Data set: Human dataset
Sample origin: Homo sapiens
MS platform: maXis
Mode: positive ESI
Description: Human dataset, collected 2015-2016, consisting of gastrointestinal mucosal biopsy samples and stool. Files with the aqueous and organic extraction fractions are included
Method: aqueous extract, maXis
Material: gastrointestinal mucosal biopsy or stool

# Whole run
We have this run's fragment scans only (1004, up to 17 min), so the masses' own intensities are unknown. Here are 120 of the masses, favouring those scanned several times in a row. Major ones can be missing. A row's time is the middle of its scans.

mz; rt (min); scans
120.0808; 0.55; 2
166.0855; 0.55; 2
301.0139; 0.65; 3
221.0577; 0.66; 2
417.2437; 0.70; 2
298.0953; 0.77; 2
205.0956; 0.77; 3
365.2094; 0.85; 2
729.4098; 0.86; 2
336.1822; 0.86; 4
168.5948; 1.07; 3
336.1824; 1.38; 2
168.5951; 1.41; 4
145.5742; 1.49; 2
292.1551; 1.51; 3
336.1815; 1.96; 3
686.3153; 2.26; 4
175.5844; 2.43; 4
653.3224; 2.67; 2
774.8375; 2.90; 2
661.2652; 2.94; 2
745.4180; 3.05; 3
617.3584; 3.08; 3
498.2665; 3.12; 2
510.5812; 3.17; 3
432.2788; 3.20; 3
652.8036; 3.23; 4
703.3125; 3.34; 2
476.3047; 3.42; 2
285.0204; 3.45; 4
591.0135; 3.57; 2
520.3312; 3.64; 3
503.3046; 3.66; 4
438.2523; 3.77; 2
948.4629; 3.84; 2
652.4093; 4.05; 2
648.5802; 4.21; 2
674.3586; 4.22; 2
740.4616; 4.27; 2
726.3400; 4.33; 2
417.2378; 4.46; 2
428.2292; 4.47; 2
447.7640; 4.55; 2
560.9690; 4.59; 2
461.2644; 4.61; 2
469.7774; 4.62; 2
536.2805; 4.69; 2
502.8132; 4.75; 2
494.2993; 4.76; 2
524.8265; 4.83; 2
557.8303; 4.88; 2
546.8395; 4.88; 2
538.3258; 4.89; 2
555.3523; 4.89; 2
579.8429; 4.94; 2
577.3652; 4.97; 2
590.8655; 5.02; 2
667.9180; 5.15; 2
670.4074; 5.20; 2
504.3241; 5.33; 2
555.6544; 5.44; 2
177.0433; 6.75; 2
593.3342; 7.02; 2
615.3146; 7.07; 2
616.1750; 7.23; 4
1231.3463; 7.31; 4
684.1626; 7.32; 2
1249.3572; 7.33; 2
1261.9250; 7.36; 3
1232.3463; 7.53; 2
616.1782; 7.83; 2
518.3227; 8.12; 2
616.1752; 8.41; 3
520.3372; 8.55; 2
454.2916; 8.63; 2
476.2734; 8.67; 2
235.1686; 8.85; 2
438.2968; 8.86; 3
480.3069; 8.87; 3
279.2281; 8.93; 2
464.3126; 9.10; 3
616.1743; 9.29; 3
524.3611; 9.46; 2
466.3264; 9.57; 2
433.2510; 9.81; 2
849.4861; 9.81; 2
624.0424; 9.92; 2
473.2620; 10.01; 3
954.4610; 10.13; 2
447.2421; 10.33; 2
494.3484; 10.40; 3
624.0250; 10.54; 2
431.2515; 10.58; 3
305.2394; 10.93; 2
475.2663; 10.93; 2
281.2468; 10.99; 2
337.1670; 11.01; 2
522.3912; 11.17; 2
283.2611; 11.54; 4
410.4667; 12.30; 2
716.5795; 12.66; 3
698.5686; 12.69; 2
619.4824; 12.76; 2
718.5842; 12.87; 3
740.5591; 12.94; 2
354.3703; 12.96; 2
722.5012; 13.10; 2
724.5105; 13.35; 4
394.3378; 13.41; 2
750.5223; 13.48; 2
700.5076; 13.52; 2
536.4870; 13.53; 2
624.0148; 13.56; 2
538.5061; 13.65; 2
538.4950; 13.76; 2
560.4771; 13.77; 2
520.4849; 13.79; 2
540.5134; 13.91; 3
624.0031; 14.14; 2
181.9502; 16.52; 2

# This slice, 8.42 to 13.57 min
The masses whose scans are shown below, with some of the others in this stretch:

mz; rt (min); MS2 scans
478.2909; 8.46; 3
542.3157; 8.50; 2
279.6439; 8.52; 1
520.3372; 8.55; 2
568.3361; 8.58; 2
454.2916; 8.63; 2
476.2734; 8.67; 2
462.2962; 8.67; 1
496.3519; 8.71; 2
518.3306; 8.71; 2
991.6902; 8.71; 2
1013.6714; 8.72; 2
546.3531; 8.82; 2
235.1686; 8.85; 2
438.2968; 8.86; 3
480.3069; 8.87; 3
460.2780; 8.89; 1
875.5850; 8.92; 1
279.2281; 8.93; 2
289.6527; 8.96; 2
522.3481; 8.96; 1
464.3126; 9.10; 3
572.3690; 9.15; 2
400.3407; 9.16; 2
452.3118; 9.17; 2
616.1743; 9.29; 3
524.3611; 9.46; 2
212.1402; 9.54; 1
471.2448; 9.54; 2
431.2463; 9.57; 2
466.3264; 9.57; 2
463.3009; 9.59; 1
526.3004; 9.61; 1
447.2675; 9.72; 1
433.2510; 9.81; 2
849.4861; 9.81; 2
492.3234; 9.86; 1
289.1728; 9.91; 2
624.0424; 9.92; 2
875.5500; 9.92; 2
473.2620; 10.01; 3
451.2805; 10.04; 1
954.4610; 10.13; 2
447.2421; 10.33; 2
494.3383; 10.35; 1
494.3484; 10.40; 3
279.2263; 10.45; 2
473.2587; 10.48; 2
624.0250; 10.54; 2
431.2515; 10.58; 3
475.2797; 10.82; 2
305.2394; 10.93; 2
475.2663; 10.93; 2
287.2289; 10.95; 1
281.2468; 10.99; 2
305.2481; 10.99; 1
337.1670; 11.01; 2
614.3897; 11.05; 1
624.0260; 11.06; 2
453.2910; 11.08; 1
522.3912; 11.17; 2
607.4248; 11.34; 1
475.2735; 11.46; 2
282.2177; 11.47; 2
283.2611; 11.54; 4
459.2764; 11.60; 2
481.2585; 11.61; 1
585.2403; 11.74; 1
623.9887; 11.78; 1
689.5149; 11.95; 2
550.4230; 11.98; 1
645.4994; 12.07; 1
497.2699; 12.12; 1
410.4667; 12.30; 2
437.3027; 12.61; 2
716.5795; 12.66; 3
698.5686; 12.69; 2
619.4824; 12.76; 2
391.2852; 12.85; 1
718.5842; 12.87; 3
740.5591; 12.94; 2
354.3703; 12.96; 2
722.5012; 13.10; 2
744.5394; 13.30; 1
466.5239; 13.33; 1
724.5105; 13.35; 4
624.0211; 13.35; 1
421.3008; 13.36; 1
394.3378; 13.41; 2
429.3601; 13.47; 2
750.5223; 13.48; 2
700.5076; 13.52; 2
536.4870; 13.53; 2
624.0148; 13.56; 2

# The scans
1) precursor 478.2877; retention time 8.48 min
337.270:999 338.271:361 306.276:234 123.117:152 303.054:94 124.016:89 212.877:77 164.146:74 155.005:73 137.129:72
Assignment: Mass differences fit C2H8NO4P to 337.270. Tentatively the lipid LPE 18:2 (C23H44NO7P, [M+H]+). A better scan would help confirm this.

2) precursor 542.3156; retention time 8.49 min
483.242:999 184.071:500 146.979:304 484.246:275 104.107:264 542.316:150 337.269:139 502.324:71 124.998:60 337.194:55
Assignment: Mass differences fit C3H9N to 483.242. Composition C26H50NNaO7P+; not identified further.

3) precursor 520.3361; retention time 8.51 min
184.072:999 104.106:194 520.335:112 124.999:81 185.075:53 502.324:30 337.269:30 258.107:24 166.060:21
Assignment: Fragments are those of a lysophosphatidylcholine. Mass fits LPC 18:2, C26H50NO7P, as [M+H]+. Double-bond position and branching are not determined.

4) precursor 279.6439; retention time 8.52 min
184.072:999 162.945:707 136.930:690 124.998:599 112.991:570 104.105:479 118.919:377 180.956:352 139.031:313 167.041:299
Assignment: Not annotated.

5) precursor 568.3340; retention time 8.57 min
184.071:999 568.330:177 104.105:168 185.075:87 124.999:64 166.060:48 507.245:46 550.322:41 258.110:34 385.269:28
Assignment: Probably LPC 22:6, C30H50NO7P, as [M+H]+.

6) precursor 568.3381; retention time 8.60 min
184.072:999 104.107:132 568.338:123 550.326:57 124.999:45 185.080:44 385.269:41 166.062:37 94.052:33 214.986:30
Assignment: Level 3: LPC 22:6 | C30H50NO7P | [M+H]+.

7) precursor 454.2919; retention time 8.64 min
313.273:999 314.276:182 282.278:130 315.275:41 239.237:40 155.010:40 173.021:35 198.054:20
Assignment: LPE 16:0, C21H44NO7P, [M+H]+; lysophosphatidylethanolamine by its class-specific fragments. Branching and the place of the chain on the backbone are not determined.

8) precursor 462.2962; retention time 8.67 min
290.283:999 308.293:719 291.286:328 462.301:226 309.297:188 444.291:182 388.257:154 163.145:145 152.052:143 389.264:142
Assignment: Ion formula probably C23H45NO6P+. Class: Glycerophospholipids.

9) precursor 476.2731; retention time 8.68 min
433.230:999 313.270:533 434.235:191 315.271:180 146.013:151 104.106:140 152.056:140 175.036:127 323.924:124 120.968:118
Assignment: Comes out with scan 7, and together they fit one molecule, C21H44NO7P, as [M+H]+ there and [M+Na]+ here. The ion is then C21H44NNaO7P+.

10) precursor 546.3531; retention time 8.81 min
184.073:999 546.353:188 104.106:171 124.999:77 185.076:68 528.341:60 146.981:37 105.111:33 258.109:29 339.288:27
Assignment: Ion C28H53NO7P+, likely [M+H]+ of C28H52NO7P; structure open.

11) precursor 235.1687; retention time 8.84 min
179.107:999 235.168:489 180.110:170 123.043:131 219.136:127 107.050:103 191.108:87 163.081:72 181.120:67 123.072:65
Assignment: Ion C15H23O2+, likely [M+H]+ of C15H22O2; structure open.

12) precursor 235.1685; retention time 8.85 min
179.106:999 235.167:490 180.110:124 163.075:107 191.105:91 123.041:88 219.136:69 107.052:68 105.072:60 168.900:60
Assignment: Mass differences fit C4H8 to 179.106. Ion C15H23O2+, likely [M+H]+ of C15H22O2; structure open.

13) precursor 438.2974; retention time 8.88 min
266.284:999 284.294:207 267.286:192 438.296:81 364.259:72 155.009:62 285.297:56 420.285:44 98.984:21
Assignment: C21H44NO6P, seen as [M+H]+: LPE O-16:1.

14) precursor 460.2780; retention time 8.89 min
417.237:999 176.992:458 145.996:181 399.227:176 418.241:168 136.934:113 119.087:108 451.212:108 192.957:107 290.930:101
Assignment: Elutes with scan 13, and together they fit one molecule, C21H44NO6P, as [M+H]+ there and [M+Na]+ here. Tentatively the lipid LPE O-16:1 (C21H44NO6P, [M+Na]+).

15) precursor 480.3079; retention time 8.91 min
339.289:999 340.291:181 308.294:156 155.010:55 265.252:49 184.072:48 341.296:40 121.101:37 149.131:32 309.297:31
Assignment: Lipid: LPE 18:1 (C23H46NO7P, [M+H]+). The chain is known only by its carbons and double bonds.

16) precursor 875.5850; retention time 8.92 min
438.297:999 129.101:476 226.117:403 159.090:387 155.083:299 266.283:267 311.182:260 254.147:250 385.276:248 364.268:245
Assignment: Comes out with scan 13, and together they fit one molecule, C21H44NO6P, as [M+H]+ there and [2M+H]+ here. Tentatively the lipid LPE O-16:1 (C21H44NO6P, [2M+H]+). This ion alone may not settle the call.

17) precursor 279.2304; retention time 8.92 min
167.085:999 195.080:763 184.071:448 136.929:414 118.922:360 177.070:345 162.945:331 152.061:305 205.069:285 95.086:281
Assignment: Fragments with one fitting formula: 95.086 C7H11+.

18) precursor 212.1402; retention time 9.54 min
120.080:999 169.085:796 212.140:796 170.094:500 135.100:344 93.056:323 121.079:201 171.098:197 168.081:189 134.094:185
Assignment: Mass differences fit C3H6 to 170.094, C6H6 to 134.094.

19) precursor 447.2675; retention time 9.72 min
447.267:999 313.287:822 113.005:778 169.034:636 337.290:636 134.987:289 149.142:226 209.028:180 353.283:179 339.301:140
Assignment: Not annotated.

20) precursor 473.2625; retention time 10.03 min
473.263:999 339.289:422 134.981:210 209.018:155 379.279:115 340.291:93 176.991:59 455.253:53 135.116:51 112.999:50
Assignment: Mass differences fit H2O to 455.253. Tentatively CCCCCCCCC=CCCCCCCCC(=O)OCC(O)COP(=O)(O)OC or a related isomer (C22H43O7P, [M+Na]+). Class: Glycerophospholipids.
Structure candidates for C22H43O7P [M+Na]+, most likely first: CCCCCCCCC=CCCCCCCCC(=O)OCC(O)COP(=O)(O)OC 0.40 | (2-methoxy-3-phosphonooxypropyl) (Z)-octadec-9-enoate, CCCCCCCCC=CCCCCCCCC(=O)OCC(COP(=O)(O)O)OC 0.29 | CCCCCCCCC=CCCCCCCCC(=O)OC(CO)COP(=O)(O)OC 0.03 | something else 0.28

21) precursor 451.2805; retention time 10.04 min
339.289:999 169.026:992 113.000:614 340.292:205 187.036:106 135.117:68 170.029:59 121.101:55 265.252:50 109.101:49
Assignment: Comes out with scan 20, and the two masses fit one molecule, C22H43O7P, as [M+Na]+ there and [M+H]+ here. So this ion is probably C22H44O7P+.

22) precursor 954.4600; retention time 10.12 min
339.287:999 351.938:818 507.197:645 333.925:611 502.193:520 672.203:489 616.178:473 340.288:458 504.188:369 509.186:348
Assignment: No annotation.

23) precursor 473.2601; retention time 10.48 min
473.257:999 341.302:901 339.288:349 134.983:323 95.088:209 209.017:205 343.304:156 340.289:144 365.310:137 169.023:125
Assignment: Not annotated.

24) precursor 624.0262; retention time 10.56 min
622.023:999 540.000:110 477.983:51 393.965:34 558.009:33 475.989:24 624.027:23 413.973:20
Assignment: Reads as inorganic or metal-containing ion.

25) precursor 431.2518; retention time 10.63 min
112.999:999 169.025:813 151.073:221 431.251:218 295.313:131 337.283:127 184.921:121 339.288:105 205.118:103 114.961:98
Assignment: Candidate ion formulas, none certain: C20H41NaO6P+ 0.09.

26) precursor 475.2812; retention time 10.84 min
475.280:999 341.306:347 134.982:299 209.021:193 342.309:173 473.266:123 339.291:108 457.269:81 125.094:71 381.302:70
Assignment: Mass differences fit H2O to 457.269. Tentatively CCCCCCCCCCCCCCCCCC(=O)OCC(O)COP(=O)(O)OC or a related isomer (C22H45O7P, [M+Na]+). A better scan would help confirm this.

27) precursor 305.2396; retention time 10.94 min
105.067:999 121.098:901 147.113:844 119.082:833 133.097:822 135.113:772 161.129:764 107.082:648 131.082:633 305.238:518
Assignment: Unknown.

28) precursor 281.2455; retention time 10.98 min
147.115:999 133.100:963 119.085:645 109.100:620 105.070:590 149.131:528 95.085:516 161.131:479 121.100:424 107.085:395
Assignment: [M+H]+ of C18H32O2. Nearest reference: FA 18:2; the fit is partial. The chain is known only by its carbons and double bonds.

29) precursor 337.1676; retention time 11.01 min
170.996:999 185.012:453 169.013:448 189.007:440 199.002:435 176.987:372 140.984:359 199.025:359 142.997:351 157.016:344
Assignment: Reads as metal adduct ion.

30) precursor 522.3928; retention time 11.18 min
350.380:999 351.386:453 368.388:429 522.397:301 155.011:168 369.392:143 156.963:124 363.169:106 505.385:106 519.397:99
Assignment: Ion formula probably C27H57NO6P+. Class: Glycerophospholipids.

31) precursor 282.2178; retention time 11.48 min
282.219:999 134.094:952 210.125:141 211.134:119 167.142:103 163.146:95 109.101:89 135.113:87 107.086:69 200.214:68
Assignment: Fragments with one fitting formula: 109.101 C8H13+, 107.086 C8H11+. Candidate ion formulas, none certain: C13H33NO3P+ 0.23.

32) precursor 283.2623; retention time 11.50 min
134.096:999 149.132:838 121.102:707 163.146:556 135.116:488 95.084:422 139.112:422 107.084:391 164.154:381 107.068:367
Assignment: Composition C18H35O2+; not identified further. Much of the strong signal is not assigned to this ion.

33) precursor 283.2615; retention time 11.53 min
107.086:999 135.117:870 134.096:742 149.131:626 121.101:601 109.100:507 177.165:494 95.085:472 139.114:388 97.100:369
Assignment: Composition C18H35O2+; not identified further. A better scan would help confirm this.

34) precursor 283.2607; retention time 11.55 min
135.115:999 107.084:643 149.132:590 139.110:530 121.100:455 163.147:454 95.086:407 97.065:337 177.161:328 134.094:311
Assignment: Composition C18H35O2+; not identified further. A better scan would help confirm this.

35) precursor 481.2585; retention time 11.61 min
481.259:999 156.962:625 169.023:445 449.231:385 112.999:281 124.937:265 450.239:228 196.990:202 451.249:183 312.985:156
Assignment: Mass differences fit CH2O to 451.249, CH4O to 449.231. Fragments with one fitting formula: 169.023 C6H5N2O4+.

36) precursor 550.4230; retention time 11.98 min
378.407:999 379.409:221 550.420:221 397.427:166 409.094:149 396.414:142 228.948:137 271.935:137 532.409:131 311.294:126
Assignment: Mass differences fit H2O to 532.409. Ion formula probably C29H61NO6P+. A better scan would help confirm this.

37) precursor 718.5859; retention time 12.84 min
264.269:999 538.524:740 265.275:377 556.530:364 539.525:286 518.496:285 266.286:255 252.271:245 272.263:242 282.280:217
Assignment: Mass differences fit C6H10O5 to 556.530, C6H12O6 to 538.524. Ion C40H80NO9+, likely [M+H]+ of C40H79NO9; structure open. A better scan would help confirm this.

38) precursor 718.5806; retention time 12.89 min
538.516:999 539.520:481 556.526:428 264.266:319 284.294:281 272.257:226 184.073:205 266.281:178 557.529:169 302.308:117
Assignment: Ion C40H80NO9+, likely [M+H]+ of C40H79NO9; structure open.

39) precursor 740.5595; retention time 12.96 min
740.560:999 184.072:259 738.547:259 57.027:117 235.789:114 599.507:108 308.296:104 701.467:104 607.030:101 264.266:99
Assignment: Tentatively the lipid PC O-34:4 (C42H78NO7P, [M+H]+).

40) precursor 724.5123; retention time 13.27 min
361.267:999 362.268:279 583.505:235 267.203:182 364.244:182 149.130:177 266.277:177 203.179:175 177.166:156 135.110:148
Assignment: Unassigned.

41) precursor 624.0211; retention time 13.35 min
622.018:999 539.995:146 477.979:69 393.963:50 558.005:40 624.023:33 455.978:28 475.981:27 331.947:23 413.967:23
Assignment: Reads as inorganic or metal-containing ion.

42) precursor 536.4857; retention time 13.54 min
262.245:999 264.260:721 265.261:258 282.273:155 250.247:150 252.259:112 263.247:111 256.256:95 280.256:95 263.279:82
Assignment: No annotation.

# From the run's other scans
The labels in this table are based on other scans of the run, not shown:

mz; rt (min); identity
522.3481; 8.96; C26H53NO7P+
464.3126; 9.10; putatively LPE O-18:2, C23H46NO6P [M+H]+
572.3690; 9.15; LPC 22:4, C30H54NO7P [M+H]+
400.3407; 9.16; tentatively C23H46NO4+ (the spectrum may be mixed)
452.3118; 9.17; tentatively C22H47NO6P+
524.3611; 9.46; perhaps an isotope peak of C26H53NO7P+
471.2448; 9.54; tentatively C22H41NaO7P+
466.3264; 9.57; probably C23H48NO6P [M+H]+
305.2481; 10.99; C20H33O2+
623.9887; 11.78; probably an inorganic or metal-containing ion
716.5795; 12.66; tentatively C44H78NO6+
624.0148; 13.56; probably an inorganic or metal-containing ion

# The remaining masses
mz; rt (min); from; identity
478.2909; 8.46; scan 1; tentatively LPE 18:2, C23H44NO7P [M+H]+
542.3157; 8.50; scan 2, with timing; probably [M+Na]+ of the molecule that gives 520.3372 (LPC 18:2)
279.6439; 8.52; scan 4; not assigned
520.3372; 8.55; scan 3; LPC 18:2, C26H50NO7P [M+H]+
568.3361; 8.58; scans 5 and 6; likely LPC 22:6, C30H50NO7P [M+H]+
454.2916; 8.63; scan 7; LPE 16:0, C21H44NO7P [M+H]+
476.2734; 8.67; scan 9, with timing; probably [M+Na]+ of the molecule that gives 454.2916 (LPE 16:0)
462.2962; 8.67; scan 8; tentatively C23H45NO6P+
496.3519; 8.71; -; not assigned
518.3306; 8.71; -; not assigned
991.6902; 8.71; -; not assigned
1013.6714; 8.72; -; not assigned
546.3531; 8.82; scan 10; probably C28H52NO7P [M+H]+
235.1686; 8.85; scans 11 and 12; probably C15H22O2 [M+H]+
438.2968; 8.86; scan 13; putatively LPE O-16:1, C21H44NO6P [M+H]+
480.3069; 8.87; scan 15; LPE 18:1, C23H46NO7P [M+H]+
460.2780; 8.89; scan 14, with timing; probably [M+Na]+ of the molecule that gives 438.2968 (putatively LPE O-16:1)
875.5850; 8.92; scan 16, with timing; probably [2M+H]+ of the molecule that gives 438.2968 (putatively LPE O-16:1)
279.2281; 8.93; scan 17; not assigned
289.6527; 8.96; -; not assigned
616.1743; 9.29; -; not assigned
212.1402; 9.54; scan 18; not assigned
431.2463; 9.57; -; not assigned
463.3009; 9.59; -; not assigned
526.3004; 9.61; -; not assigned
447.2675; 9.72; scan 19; not assigned
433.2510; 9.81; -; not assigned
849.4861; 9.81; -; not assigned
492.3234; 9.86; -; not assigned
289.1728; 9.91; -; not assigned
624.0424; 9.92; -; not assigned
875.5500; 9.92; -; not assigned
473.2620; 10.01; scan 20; tentatively CCCCCCCCC=CCCCCCCCC(=O)OCC(O)COP(=O)(O)OC or an isomer, C22H43O7P [M+Na]+
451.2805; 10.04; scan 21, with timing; probably [M+H]+ of the molecule that gives 473.2620 (tentatively CCCCCCCCC=CCCCCCCCC(=O)OCC(O)COP(=O)(O)OC or an isomer)
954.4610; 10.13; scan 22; not assigned
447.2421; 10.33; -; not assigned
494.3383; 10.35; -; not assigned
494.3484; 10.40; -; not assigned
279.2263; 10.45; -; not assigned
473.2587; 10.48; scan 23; not assigned
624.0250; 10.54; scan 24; probably an inorganic or metal-containing ion
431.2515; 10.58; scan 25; not assigned
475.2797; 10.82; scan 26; tentatively CCCCCCCCCCCCCCCCCC(=O)OCC(O)COP(=O)(O)OC or an isomer, C22H45O7P [M+Na]+
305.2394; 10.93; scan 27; not assigned
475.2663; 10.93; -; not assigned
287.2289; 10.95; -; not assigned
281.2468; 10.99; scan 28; tentatively FA 18:2 or an isomer, C18H32O2 [M+H]+
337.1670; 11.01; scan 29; probably a metal adduct ion
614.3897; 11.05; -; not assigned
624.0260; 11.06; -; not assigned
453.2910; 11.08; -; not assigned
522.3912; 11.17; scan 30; tentatively C27H57NO6P+
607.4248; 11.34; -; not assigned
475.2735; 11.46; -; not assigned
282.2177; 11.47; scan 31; not assigned
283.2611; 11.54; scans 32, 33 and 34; probably C18H35O2+ (the spectrum may be mixed)
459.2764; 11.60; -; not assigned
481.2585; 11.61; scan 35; not assigned
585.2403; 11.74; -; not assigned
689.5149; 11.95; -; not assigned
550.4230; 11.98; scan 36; tentatively C29H61NO6P+
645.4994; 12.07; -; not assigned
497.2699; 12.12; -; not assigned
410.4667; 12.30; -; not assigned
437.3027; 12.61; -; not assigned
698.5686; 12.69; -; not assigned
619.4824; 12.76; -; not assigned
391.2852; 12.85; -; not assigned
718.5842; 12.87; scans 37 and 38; probably C40H79NO9 [M+H]+
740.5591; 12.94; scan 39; tentatively PC O-34:4, C42H78NO7P [M+H]+
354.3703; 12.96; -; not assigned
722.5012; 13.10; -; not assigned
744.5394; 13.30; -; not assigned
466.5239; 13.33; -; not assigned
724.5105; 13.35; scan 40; not assigned
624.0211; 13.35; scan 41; probably an inorganic or metal-containing ion
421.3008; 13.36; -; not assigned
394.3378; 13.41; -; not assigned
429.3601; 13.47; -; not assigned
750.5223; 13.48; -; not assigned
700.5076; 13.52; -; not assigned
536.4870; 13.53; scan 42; not assigned

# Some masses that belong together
- At 8.55 min, 2 masses probably come from one molecule, LPC 18:2 (C26H50NO7P): 520.3372 [M+H]+ and 542.3157 [M+Na]+.
- At 8.63 min, 2 masses probably come from one molecule, LPE 16:0 (C21H44NO7P): 454.2916 [M+H]+ and 476.2734 [M+Na]+.
- At 8.86 min, 3 masses probably come from one molecule, putatively LPE O-16:1 (C21H44NO6P): 438.2968 [M+H]+, 460.2780 [M+Na]+ and 875.5850 [2M+H]+.
- At 10.01 min, 2 masses probably come from one molecule, tentatively CCCCCCCCC=CCCCCCCCC(=O)OCC(O)COP(=O)(O)OC or an isomer (C22H43O7P): 473.2620 [M+Na]+ and 451.2805 [M+H]+.